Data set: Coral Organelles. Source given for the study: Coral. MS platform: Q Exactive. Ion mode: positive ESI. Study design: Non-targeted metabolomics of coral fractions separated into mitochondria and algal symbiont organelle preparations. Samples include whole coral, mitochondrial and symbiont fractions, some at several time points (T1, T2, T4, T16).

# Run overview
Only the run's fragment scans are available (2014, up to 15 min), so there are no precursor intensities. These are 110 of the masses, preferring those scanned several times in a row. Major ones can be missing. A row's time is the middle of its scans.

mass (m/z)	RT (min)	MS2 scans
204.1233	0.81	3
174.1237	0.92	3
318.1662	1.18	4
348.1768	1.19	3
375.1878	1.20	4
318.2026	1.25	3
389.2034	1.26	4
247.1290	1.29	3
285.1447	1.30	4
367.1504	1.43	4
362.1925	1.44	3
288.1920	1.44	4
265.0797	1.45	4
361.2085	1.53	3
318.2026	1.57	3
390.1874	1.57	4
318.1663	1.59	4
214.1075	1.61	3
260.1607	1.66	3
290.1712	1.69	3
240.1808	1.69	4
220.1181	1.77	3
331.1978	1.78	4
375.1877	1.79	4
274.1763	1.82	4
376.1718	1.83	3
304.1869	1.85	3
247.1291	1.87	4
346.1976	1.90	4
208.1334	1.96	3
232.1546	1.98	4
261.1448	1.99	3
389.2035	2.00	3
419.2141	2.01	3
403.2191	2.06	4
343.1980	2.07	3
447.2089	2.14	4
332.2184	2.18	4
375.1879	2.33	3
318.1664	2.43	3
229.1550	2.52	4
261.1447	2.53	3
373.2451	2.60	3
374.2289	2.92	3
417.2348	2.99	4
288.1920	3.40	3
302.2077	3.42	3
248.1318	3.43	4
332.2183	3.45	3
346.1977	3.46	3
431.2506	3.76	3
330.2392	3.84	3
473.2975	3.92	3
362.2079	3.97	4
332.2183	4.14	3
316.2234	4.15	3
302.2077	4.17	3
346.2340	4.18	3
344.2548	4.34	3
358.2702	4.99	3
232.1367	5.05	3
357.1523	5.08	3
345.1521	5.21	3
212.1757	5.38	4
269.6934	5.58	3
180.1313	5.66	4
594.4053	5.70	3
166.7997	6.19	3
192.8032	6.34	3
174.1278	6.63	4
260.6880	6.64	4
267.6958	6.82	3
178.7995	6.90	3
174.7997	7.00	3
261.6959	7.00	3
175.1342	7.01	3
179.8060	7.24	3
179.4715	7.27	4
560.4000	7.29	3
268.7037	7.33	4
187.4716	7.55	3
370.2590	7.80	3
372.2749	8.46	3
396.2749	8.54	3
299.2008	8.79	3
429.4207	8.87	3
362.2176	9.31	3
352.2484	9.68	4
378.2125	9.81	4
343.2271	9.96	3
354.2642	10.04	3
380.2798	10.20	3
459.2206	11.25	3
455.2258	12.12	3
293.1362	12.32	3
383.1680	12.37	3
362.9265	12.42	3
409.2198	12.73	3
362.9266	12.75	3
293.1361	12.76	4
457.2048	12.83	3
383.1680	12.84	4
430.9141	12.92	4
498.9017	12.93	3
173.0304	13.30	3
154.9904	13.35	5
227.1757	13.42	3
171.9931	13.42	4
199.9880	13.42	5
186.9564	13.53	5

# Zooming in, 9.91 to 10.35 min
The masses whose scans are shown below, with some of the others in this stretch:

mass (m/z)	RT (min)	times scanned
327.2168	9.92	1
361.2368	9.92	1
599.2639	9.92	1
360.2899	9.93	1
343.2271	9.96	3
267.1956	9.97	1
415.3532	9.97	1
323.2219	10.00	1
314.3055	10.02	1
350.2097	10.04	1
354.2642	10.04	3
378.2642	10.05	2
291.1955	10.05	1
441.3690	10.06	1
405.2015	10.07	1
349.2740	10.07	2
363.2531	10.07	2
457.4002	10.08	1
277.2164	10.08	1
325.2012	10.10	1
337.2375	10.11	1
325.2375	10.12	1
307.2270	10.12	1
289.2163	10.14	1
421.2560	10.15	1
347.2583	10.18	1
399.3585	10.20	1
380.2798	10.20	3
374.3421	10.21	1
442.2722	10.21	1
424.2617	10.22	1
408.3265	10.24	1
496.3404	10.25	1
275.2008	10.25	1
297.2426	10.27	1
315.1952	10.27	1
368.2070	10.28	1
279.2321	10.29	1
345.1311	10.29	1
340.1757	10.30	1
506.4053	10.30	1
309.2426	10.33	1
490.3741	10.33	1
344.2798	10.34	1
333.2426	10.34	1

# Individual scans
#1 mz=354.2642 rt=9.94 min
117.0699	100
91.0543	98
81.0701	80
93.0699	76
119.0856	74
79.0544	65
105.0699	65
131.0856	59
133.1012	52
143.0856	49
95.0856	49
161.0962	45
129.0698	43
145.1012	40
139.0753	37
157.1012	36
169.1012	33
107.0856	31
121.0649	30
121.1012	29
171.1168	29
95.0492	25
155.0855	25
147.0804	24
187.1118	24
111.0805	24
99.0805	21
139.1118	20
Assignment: Ion C20H36NO4+, likely [M+NH4]+ of C20H32O4; structure open. Confidence 0.98.
Fragment ions: 187.1118: C13H15O+; 171.1168: C13H15+; 169.1012: C13H13+; 161.0962: C11H13O+; 157.1012: C12H13+; 155.0855: C12H11+; 147.0804: C10H11O+; 145.1012: C11H13+; 143.0856: C11H11+; 139.1118: C9H15O+; 139.0753: C8H11O2+; 133.1012: C10H13+; 131.0856: C10H11+; 129.0698: C10H9+; 121.1012: C9H13+; 121.0649: C8H9O+; 119.0856: C9H11+; 117.0699: C9H9+; 111.0805: C7H11O+; 107.0856: C8H11+; 105.0699: C8H9+; 99.0805: C6H11O+; 95.0856: C7H11+; 95.0492: C6H7O+; 93.0699: C7H9+; 91.0543: C7H7+; 81.0701: C6H9+; 79.0544: C6H7+

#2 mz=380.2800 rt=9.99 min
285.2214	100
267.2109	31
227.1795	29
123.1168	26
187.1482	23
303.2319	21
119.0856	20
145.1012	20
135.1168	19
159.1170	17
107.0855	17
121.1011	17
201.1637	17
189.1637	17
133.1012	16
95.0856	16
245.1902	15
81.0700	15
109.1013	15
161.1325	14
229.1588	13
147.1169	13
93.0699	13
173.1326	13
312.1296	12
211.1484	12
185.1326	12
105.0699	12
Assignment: Ion C22H38NO4+, likely [M+NH4]+ of C22H34O4; structure open. Confidence 0.97.
Fragment ions: 303.2319: C20H31O2+; 285.2214: C20H29O+; 267.2109: C20H27+; 245.1902: C17H25O+; 201.1637: C15H21+; 189.1637: C14H21+; 187.1482: C14H19+; 185.1326: C14H17+; 173.1326: C13H17+; 161.1325: C12H17+; 159.1170: C12H15+; 147.1169: C11H15+; 145.1012: C11H13+; 135.1168: C10H15+; 133.1012: C10H13+; 123.1168: C9H15+; 121.1011: C9H13+; 119.0856: C9H11+; 109.1013: C8H13+; 107.0855: C8H11+; 105.0699: C8H9+; 95.0856: C7H11+; 93.0699: C7H9+; 81.0700: C6H9+

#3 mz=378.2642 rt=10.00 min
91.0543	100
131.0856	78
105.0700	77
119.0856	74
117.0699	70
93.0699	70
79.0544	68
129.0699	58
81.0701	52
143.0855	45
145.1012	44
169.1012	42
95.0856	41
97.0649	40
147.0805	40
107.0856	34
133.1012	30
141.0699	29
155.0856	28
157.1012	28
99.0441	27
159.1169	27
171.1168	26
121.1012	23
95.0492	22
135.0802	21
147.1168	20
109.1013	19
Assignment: Ion formula C22H36NO4+; adduct and structure open. Confidence 1.00.
Fragment ions: 171.1168: C13H15+; 169.1012: C13H13+; 159.1169: C12H15+; 157.1012: C12H13+; 155.0856: C12H11+; 147.1168: C11H15+; 147.0805: C10H11O+; 145.1012: C11H13+; 143.0855: C11H11+; 141.0699: C11H9+; 135.0802: C9H11O+; 133.1012: C10H13+; 131.0856: C10H11+; 129.0699: C10H9+; 121.1012: C9H13+; 119.0856: C9H11+; 117.0699: C9H9+; 109.1013: C8H13+; 107.0856: C8H11+; 105.0700: C8H9+; 99.0441: C5H7O2+; 97.0649: C6H9O+; 95.0856: C7H11+; 95.0492: C6H7O+; 93.0699: C7H9+; 91.0543: C7H7+; 81.0701: C6H9+; 79.0544: C6H7+

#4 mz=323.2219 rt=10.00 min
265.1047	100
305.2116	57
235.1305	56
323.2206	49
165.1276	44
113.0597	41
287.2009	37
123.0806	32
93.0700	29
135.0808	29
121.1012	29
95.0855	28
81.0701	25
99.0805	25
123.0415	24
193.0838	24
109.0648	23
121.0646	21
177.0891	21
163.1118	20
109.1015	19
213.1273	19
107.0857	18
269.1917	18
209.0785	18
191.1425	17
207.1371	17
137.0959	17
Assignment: Tentative composition C19H31O4+. Confidence 0.87.
Fragment ions: 323.2206: C19H31O4+ (precursor); 305.2116: C19H29O3+; 287.2009: C19H27O2+; 207.1371: C13H19O2+; 191.1425: C13H19O+; 165.1276: C11H17O+; 163.1118: C11H15O+; 137.0959: C9H13O+; 135.0808: C9H11O+; 123.0806: C8H11O+; 121.1012: C9H13+; 121.0646: C8H9O+; 113.0597: C6H9O2+; 109.1015: C8H13+; 109.0648: C7H9O+; 107.0857: C8H11+; 99.0805: C6H11O+; 95.0855: C7H11+; 93.0700: C7H9+; 81.0701: C6H9+

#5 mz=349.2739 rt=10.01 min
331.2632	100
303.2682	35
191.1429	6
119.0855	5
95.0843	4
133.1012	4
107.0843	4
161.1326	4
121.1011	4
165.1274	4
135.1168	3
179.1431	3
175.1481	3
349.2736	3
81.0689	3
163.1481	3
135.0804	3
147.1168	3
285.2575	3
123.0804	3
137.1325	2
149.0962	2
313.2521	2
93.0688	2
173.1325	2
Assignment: Ion formula C22H37O3+; adduct and structure open. Confidence 1.00.
Fragment ions: 349.2736: C22H37O3+ (precursor); 331.2632: C22H35O2+; 303.2682: C21H35O+; 191.1429: C13H19O+; 133.1012: C10H13+; 119.0855: C9H11+
Possible structures for C22H36O3 [M+H]+ (probability): CC=Cc1oc(CCCCCCCCCCCCC(=O)O)c(C)c1C (in silico) (6%); CCCC=Cc1oc(CCCCCCCCCCC(=O)O)c(C)c1C (6%); none of these (88%)

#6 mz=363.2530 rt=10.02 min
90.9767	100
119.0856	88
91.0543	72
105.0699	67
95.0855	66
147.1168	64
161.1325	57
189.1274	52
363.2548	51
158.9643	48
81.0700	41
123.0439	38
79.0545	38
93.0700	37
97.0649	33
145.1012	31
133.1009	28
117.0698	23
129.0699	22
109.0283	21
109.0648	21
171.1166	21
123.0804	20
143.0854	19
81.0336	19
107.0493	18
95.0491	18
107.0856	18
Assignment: Tentative composition C22H35O4+. Confidence 0.84.
Fragment ions: 363.2548: C22H35O4+ (precursor); 189.1274: C13H17O+; 171.1166: C13H15+; 161.1325: C12H17+; 147.1168: C11H15+; 145.1012: C11H13+; 143.0854: C11H11+; 133.1009: C10H13+; 129.0699: C10H9+; 123.0804: C8H11O+; 123.0439: C7H7O2+; 119.0856: C9H11+; 117.0698: C9H9+; 109.0648: C7H9O+; 109.0283: C6H5O2+; 107.0856: C8H11+; 107.0493: C7H7O+; 105.0699: C8H9+; 97.0649: C6H9O+; 95.0855: C7H11+; 95.0491: C6H7O+; 93.0700: C7H9+; 91.0543: C7H7+; 81.0700: C6H9+; 81.0336: C5H5O+; 79.0545: C6H7+

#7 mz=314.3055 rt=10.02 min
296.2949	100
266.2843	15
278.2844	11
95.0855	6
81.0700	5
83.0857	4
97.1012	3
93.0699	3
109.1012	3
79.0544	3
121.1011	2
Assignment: Ion C19H40NO2+, likely [M+H]+ of C19H39NO2; structure open. Confidence 0.97.
Fragment ions: 296.2949: C19H38NO+; 278.2844: C19H36N+; 266.2843: C18H36N+; 95.0855: C7H11+; 81.0700: C6H9+

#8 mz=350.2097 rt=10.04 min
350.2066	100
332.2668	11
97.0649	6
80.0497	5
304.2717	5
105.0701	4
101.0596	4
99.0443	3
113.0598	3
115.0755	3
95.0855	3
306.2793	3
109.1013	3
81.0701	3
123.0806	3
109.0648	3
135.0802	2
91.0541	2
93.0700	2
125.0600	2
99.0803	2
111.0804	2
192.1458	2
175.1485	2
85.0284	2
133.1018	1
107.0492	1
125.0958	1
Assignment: By mass alone: 135.0802 C9H11O+, 125.0958 C8H13O+, 125.0600 C7H9O2+, 123.0806 C8H11O+, 115.0755 C6H11O2+, 113.0598 C6H9O2+, 111.0804 C7H11O+, 109.1013 C8H13+, 109.0648 C7H9O+, 107.0492 C7H7O+, 105.0701 C8H9+, 101.0596 C5H9O2+, 99.0803 C6H11O+, 99.0443 C5H7O2+, 97.0649 C6H9O+, 95.0855 C7H11+, 93.0700 C7H9+, 91.0541 C7H7+, 85.0284 C4H5O2+, 81.0701 C6H9+, 80.0497 C5H6N+.

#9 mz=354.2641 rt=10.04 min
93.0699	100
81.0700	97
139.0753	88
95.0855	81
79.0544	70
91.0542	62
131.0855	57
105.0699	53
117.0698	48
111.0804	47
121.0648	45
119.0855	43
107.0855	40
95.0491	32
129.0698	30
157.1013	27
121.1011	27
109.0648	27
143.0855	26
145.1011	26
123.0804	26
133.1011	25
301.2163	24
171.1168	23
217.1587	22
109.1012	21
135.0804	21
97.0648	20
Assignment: Ion C20H36NO4+, likely [M+NH4]+ of C20H32O4; structure open. Confidence 0.93.
Fragment ions: 301.2163: C20H29O2+; 171.1168: C13H15+; 157.1013: C12H13+; 145.1011: C11H13+; 143.0855: C11H11+; 139.0753: C8H11O2+; 135.0804: C9H11O+; 133.1011: C10H13+; 131.0855: C10H11+; 129.0698: C10H9+; 123.0804: C8H11O+; 121.1011: C9H13+; 121.0648: C8H9O+; 119.0855: C9H11+; 117.0698: C9H9+; 111.0804: C7H11O+; 109.1012: C8H13+; 109.0648: C7H9O+; 107.0855: C8H11+; 105.0699: C8H9+; 97.0648: C6H9O+; 95.0855: C7H11+; 95.0491: C6H7O+; 93.0699: C7H9+; 91.0542: C7H7+; 81.0700: C6H9+; 79.0544: C6H7+

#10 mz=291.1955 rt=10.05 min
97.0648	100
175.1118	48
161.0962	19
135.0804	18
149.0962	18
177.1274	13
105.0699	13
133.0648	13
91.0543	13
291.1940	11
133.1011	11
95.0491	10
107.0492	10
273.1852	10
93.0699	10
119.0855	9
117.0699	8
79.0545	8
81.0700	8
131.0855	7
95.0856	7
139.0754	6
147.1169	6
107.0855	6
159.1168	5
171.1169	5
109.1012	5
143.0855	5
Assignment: Ion formula C18H27O3+; adduct and structure open. Confidence 1.00.
Fragment ions: 291.1940: C18H27O3+ (precursor); 273.1852: C18H25O2+; 177.1274: C12H17O+; 175.1118: C12H15O+; 171.1169: C13H15+; 161.0962: C11H13O+; 159.1168: C12H15+; 149.0962: C10H13O+; 147.1169: C11H15+; 143.0855: C11H11+; 139.0754: C8H11O2+; 135.0804: C9H11O+; 133.1011: C10H13+; 133.0648: C9H9O+; 131.0855: C10H11+; 119.0855: C9H11+; 117.0699: C9H9+; 109.1012: C8H13+; 107.0855: C8H11+; 107.0492: C7H7O+; 105.0699: C8H9+; 97.0648: C6H9O+; 95.0856: C7H11+; 95.0491: C6H7O+; 93.0699: C7H9+; 91.0543: C7H7+; 81.0700: C6H9+; 79.0545: C6H7+

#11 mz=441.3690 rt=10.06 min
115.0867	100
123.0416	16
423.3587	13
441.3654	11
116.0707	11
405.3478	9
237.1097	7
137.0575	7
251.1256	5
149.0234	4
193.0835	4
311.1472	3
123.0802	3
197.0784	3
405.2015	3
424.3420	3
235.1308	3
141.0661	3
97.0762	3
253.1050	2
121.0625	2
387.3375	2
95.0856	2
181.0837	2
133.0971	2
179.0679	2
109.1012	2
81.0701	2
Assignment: Ion C25H49N2O4+, likely [M+H]+ of C25H48N2O4; structure open. Confidence 0.95.
Fragment ions: 441.3654: C25H49N2O4+ (precursor); 423.3587: C25H47N2O3+; 405.3478: C25H45N2O2+; 116.0707: C5H10NO2+; 115.0867: C5H11N2O+

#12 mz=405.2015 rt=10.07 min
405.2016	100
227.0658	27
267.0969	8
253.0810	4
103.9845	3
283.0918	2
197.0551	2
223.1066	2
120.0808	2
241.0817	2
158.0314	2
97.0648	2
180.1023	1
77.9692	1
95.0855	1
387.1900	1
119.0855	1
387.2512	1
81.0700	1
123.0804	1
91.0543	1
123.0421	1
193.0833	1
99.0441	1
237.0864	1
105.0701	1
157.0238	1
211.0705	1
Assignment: By mass alone: 120.0808 C8H10N+, 97.0648 C6H9O+.

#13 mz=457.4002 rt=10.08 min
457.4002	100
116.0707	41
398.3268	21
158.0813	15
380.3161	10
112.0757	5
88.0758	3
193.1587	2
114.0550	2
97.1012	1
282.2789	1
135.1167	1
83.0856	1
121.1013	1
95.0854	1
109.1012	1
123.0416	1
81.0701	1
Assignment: Ion formula C26H53N2O4+; adduct and structure open. Confidence 0.99.
Fragment ions: 457.4002: C26H53N2O4+ (precursor); 398.3268: C23H44NO4+; 380.3161: C23H42NO3+; 193.1587: C13H21O+; 158.0813: C7H12NO3+; 116.0707: C5H10NO2+; 112.0757: C6H10NO+; 88.0758: C4H10NO+

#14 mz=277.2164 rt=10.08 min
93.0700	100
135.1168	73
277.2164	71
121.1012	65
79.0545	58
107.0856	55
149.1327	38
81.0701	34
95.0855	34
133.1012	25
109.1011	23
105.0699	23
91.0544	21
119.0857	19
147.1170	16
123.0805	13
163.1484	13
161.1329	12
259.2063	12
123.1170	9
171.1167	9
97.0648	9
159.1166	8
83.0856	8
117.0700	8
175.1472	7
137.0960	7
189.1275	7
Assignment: Ion formula C18H29O2+; adduct and structure open. Confidence 1.00.
Fragment ions: 277.2164: C18H29O2+ (precursor); 259.2063: C18H27O+; 189.1275: C13H17O+; 163.1484: C12H19+; 161.1329: C12H17+; 159.1166: C12H15+; 149.1327: C11H17+; 147.1170: C11H15+; 137.0960: C9H13O+; 135.1168: C10H15+; 133.1012: C10H13+; 123.1170: C9H15+; 123.0805: C8H11O+; 121.1012: C9H13+; 119.0857: C9H11+; 117.0700: C9H9+; 109.1011: C8H13+; 107.0856: C8H11+; 105.0699: C8H9+; 97.0648: C6H9O+; 95.0855: C7H11+; 93.0700: C7H9+; 91.0544: C7H7+; 83.0856: C6H11+; 81.0701: C6H9+; 79.0545: C6H7+

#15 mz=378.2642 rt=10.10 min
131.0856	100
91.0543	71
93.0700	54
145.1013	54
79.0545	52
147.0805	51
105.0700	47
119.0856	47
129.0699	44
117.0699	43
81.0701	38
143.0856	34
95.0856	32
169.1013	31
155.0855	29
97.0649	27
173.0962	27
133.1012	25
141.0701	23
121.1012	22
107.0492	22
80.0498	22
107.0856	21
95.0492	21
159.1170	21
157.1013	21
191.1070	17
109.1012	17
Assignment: Ion formula C22H36NO4+; adduct and structure open. Confidence 1.00.
Fragment ions: 191.1070: C12H15O2+; 173.0962: C12H13O+; 169.1013: C13H13+; 159.1170: C12H15+; 157.1013: C12H13+; 155.0855: C12H11+; 147.0805: C10H11O+; 145.1013: C11H13+; 143.0856: C11H11+; 141.0701: C11H9+; 133.1012: C10H13+; 131.0856: C10H11+; 129.0699: C10H9+; 121.1012: C9H13+; 119.0856: C9H11+; 117.0699: C9H9+; 109.1012: C8H13+; 107.0856: C8H11+; 107.0492: C7H7O+; 105.0700: C8H9+; 97.0649: C6H9O+; 95.0856: C7H11+; 95.0492: C6H7O+; 93.0700: C7H9+; 91.0543: C7H7+; 81.0701: C6H9+; 79.0545: C6H7+

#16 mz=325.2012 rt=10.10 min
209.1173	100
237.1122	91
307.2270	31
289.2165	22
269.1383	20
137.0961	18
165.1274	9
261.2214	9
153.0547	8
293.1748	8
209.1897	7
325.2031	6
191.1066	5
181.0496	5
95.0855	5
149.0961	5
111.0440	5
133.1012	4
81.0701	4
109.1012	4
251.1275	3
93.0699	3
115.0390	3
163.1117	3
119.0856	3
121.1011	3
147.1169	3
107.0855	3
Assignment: Tentative composition C18H29O5+. Confidence 0.54.
Fragment ions: 325.2031: C18H29O5+ (precursor); 293.1748: C17H25O4+; 269.1383: C14H21O5+; 237.1122: C13H17O4+; 209.1897: C14H25O+; 209.1173: C12H17O3+; 191.1066: C12H15O2+; 181.0496: C9H9O4+; 165.1274: C11H17O+; 153.0547: C8H9O3+; 149.0961: C10H13O+; 137.0961: C9H13O+; 133.1012: C10H13+; 111.0440: C6H7O2+; 95.0855: C7H11+; 81.0701: C6H9+

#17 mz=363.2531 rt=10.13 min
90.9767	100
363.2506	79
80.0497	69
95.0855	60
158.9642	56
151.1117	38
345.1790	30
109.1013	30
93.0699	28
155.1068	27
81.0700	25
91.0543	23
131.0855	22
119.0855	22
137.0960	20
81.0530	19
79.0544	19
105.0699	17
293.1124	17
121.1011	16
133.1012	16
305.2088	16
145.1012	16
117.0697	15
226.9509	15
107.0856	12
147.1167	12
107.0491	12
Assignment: Tentative composition C22H35O4+. Confidence 0.78.
Fragment ions: 363.2506: C22H35O4+ (precursor); 155.1068: C9H15O2+; 151.1117: C10H15O+; 147.1167: C11H15+; 145.1012: C11H13+; 137.0960: C9H13O+; 133.1012: C10H13+; 131.0855: C10H11+; 121.1011: C9H13+; 119.0855: C9H11+; 117.0697: C9H9+; 109.1013: C8H13+; 107.0856: C8H11+; 107.0491: C7H7O+; 105.0699: C8H9+; 95.0855: C7H11+; 93.0699: C7H9+; 91.0543: C7H7+; 81.0700: C6H9+; 79.0544: C6H7+

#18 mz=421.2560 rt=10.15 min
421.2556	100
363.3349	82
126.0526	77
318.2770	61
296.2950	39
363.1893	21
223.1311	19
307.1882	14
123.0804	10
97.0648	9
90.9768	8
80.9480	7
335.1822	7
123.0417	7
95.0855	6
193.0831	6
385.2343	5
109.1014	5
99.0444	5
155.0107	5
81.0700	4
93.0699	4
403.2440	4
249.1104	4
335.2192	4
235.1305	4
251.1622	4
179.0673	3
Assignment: Tentative composition C20H33N6O4+. The call may need more than this one scan.

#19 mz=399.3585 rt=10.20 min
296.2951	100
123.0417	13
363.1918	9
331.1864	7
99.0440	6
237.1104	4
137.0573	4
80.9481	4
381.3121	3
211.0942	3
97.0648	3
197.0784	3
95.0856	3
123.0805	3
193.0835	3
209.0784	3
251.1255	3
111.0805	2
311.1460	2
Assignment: Ion C23H47N2O3+, likely [M+H]+ of C23H46N2O3; structure open. Confidence 0.75.
Fragment ions: 296.2951: C19H38NO+; 99.0440: C5H7O2+
Possible structures for C23H46N2O3 [M+H]+ (probability): pendecamaine, CCCCCCCCCCCCCCCC(=O)NCCC[N+](C)(C)CC(=O)[O-] (50%); none of these (50%)

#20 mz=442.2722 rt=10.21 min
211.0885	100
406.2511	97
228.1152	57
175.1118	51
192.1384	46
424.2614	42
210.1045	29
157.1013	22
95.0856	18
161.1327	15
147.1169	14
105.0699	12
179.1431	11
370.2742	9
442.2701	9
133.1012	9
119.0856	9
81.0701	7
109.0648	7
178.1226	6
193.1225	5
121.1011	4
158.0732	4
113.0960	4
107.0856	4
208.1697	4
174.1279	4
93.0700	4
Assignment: Mass differences fit H2O to 424.2614, 2 H2O to 406.2511. Tentative formulas, best first: C23H41NO5P+, score 0.86; C24H41ClNO4+, score 0.13. The first would be C23H40NO5P as [M+H]+. If C23H41NO5P+: fragment formulas: 424.2614 C23H39NO4P+, 406.2511 C23H37NO3P+, 193.1225 C12H17O2+, 192.1384 C12H18NO+, 179.1431 C12H19O+, 178.1226 C11H16NO+, 175.1118 C12H15O+, 161.1327 C12H17+, 157.1013 C12H13+, 147.1169 C11H15+, 133.1012 C10H13+, 121.1011 C9H13+, 119.0856 C9H11+, 113.0960 C7H13O+, 109.0648 C7H9O+, 107.0856 C8H11+, 105.0699 C8H9+, 95.0856 C7H11+, 81.0701 C6H9+.

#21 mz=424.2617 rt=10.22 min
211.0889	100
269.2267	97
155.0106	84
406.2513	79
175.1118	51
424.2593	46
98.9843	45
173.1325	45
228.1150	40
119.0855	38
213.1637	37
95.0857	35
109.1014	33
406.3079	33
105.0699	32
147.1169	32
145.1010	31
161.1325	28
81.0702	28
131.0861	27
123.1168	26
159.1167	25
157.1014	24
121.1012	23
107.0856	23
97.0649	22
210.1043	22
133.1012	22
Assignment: Mass differences fit H2O to 406.2513. By mass alone: 173.1325 C13H17+, 161.1325 C12H17+, 159.1167 C12H15+, 157.1014 C12H13+, 147.1169 C11H15+, 145.1010 C11H13+, 133.1012 C10H13+, 131.0861 C10H11+, 123.1168 C9H15+, 121.1012 C9H13+, 119.0855 C9H11+, 109.1014 C8H13+, 107.0856 C8H11+, 105.0699 C8H9+, 97.0649 C6H9O+, 95.0857 C7H11+, 81.0702 C6H9+.

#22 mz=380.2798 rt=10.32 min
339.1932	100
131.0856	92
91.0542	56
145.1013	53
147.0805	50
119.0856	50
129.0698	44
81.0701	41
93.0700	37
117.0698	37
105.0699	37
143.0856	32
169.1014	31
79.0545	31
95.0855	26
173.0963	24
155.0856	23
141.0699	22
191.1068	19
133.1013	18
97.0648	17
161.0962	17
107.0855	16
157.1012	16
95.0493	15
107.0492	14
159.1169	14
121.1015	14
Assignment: Ion C22H38NO4+, likely [M+NH4]+ of C22H34O4; structure open. Confidence 0.90.
Fragment ions: 191.1068: C12H15O2+; 173.0963: C12H13O+; 169.1014: C13H13+; 161.0962: C11H13O+; 159.1169: C12H15+; 157.1012: C12H13+; 155.0856: C12H11+; 147.0805: C10H11O+; 145.1013: C11H13+; 143.0856: C11H11+; 141.0699: C11H9+; 133.1013: C10H13+; 131.0856: C10H11+; 129.0698: C10H9+; 121.1015: C9H13+; 119.0856: C9H11+; 117.0698: C9H9+; 107.0855: C8H11+; 107.0492: C7H7O+; 105.0699: C8H9+; 97.0648: C6H9O+; 95.0855: C7H11+; 95.0493: C6H7O+; 93.0700: C7H9+; 91.0542: C7H7+; 81.0701: C6H9+; 79.0545: C6H7+

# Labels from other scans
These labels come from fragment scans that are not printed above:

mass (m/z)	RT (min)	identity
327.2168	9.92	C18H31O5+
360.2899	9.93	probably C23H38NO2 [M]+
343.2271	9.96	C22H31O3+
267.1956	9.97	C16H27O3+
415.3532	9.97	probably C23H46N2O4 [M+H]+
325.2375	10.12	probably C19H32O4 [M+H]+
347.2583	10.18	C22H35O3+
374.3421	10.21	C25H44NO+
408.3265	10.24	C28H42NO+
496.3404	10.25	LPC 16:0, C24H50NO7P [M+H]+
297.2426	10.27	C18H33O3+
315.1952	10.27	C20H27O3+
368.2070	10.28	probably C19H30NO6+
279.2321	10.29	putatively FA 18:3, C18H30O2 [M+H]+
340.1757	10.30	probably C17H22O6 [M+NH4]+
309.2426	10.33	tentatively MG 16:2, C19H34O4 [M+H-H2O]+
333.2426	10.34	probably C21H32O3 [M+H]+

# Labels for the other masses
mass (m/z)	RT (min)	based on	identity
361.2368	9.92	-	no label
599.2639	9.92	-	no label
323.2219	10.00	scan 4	tentatively C19H31O4+
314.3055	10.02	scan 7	probably C19H39NO2 [M+H]+
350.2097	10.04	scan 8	no label
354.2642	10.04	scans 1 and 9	probably C20H32O4 [M+NH4]+
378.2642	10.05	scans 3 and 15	C22H36NO4+
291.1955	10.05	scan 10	C18H27O3+
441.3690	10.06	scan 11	probably C25H48N2O4 [M+H]+
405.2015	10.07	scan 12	no label
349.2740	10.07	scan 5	C22H37O3+
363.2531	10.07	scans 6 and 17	tentatively C22H35O4+
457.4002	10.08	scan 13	C26H53N2O4+
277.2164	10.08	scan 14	C18H29O2+
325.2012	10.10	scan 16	tentatively C18H29O5+
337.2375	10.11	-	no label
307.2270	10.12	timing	probably [M+H-H2O]+ of the molecule that gives 325.2375 (C19H32O4)
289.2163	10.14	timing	probably [M+H-2H2O]+ of the molecule that gives 325.2375 (C19H32O4)
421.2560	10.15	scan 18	tentatively C20H33N6O4+
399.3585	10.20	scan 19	probably C23H46N2O3 [M+H]+
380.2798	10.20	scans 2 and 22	probably C22H34O4 [M+NH4]+
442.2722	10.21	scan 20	no label
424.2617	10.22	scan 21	no label
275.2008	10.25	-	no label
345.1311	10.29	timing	probably [M+Na]+ of the molecule that gives 340.1757 (C17H22O6)
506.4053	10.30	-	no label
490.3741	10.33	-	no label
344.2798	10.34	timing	probably [M+NH4]+ of the molecule that gives 309.2426 (tentatively MG 16:2)

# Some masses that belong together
- At 10.12 min, 3 masses probably come from one molecule, C19H32O4: 325.2375 [M+H]+, 307.2270 [M+H-H2O]+ and 289.2163 [M+H-2H2O]+.
- At 10.30 min, 2 masses probably come from one molecule, C17H22O6: 340.1757 [M+NH4]+ and 345.1311 [M+Na]+.
- At 10.33 min, 2 masses probably come from one molecule, tentatively MG 16:2 (C19H34O4): 309.2426 [M+H-H2O]+ and 344.2798 [M+NH4]+.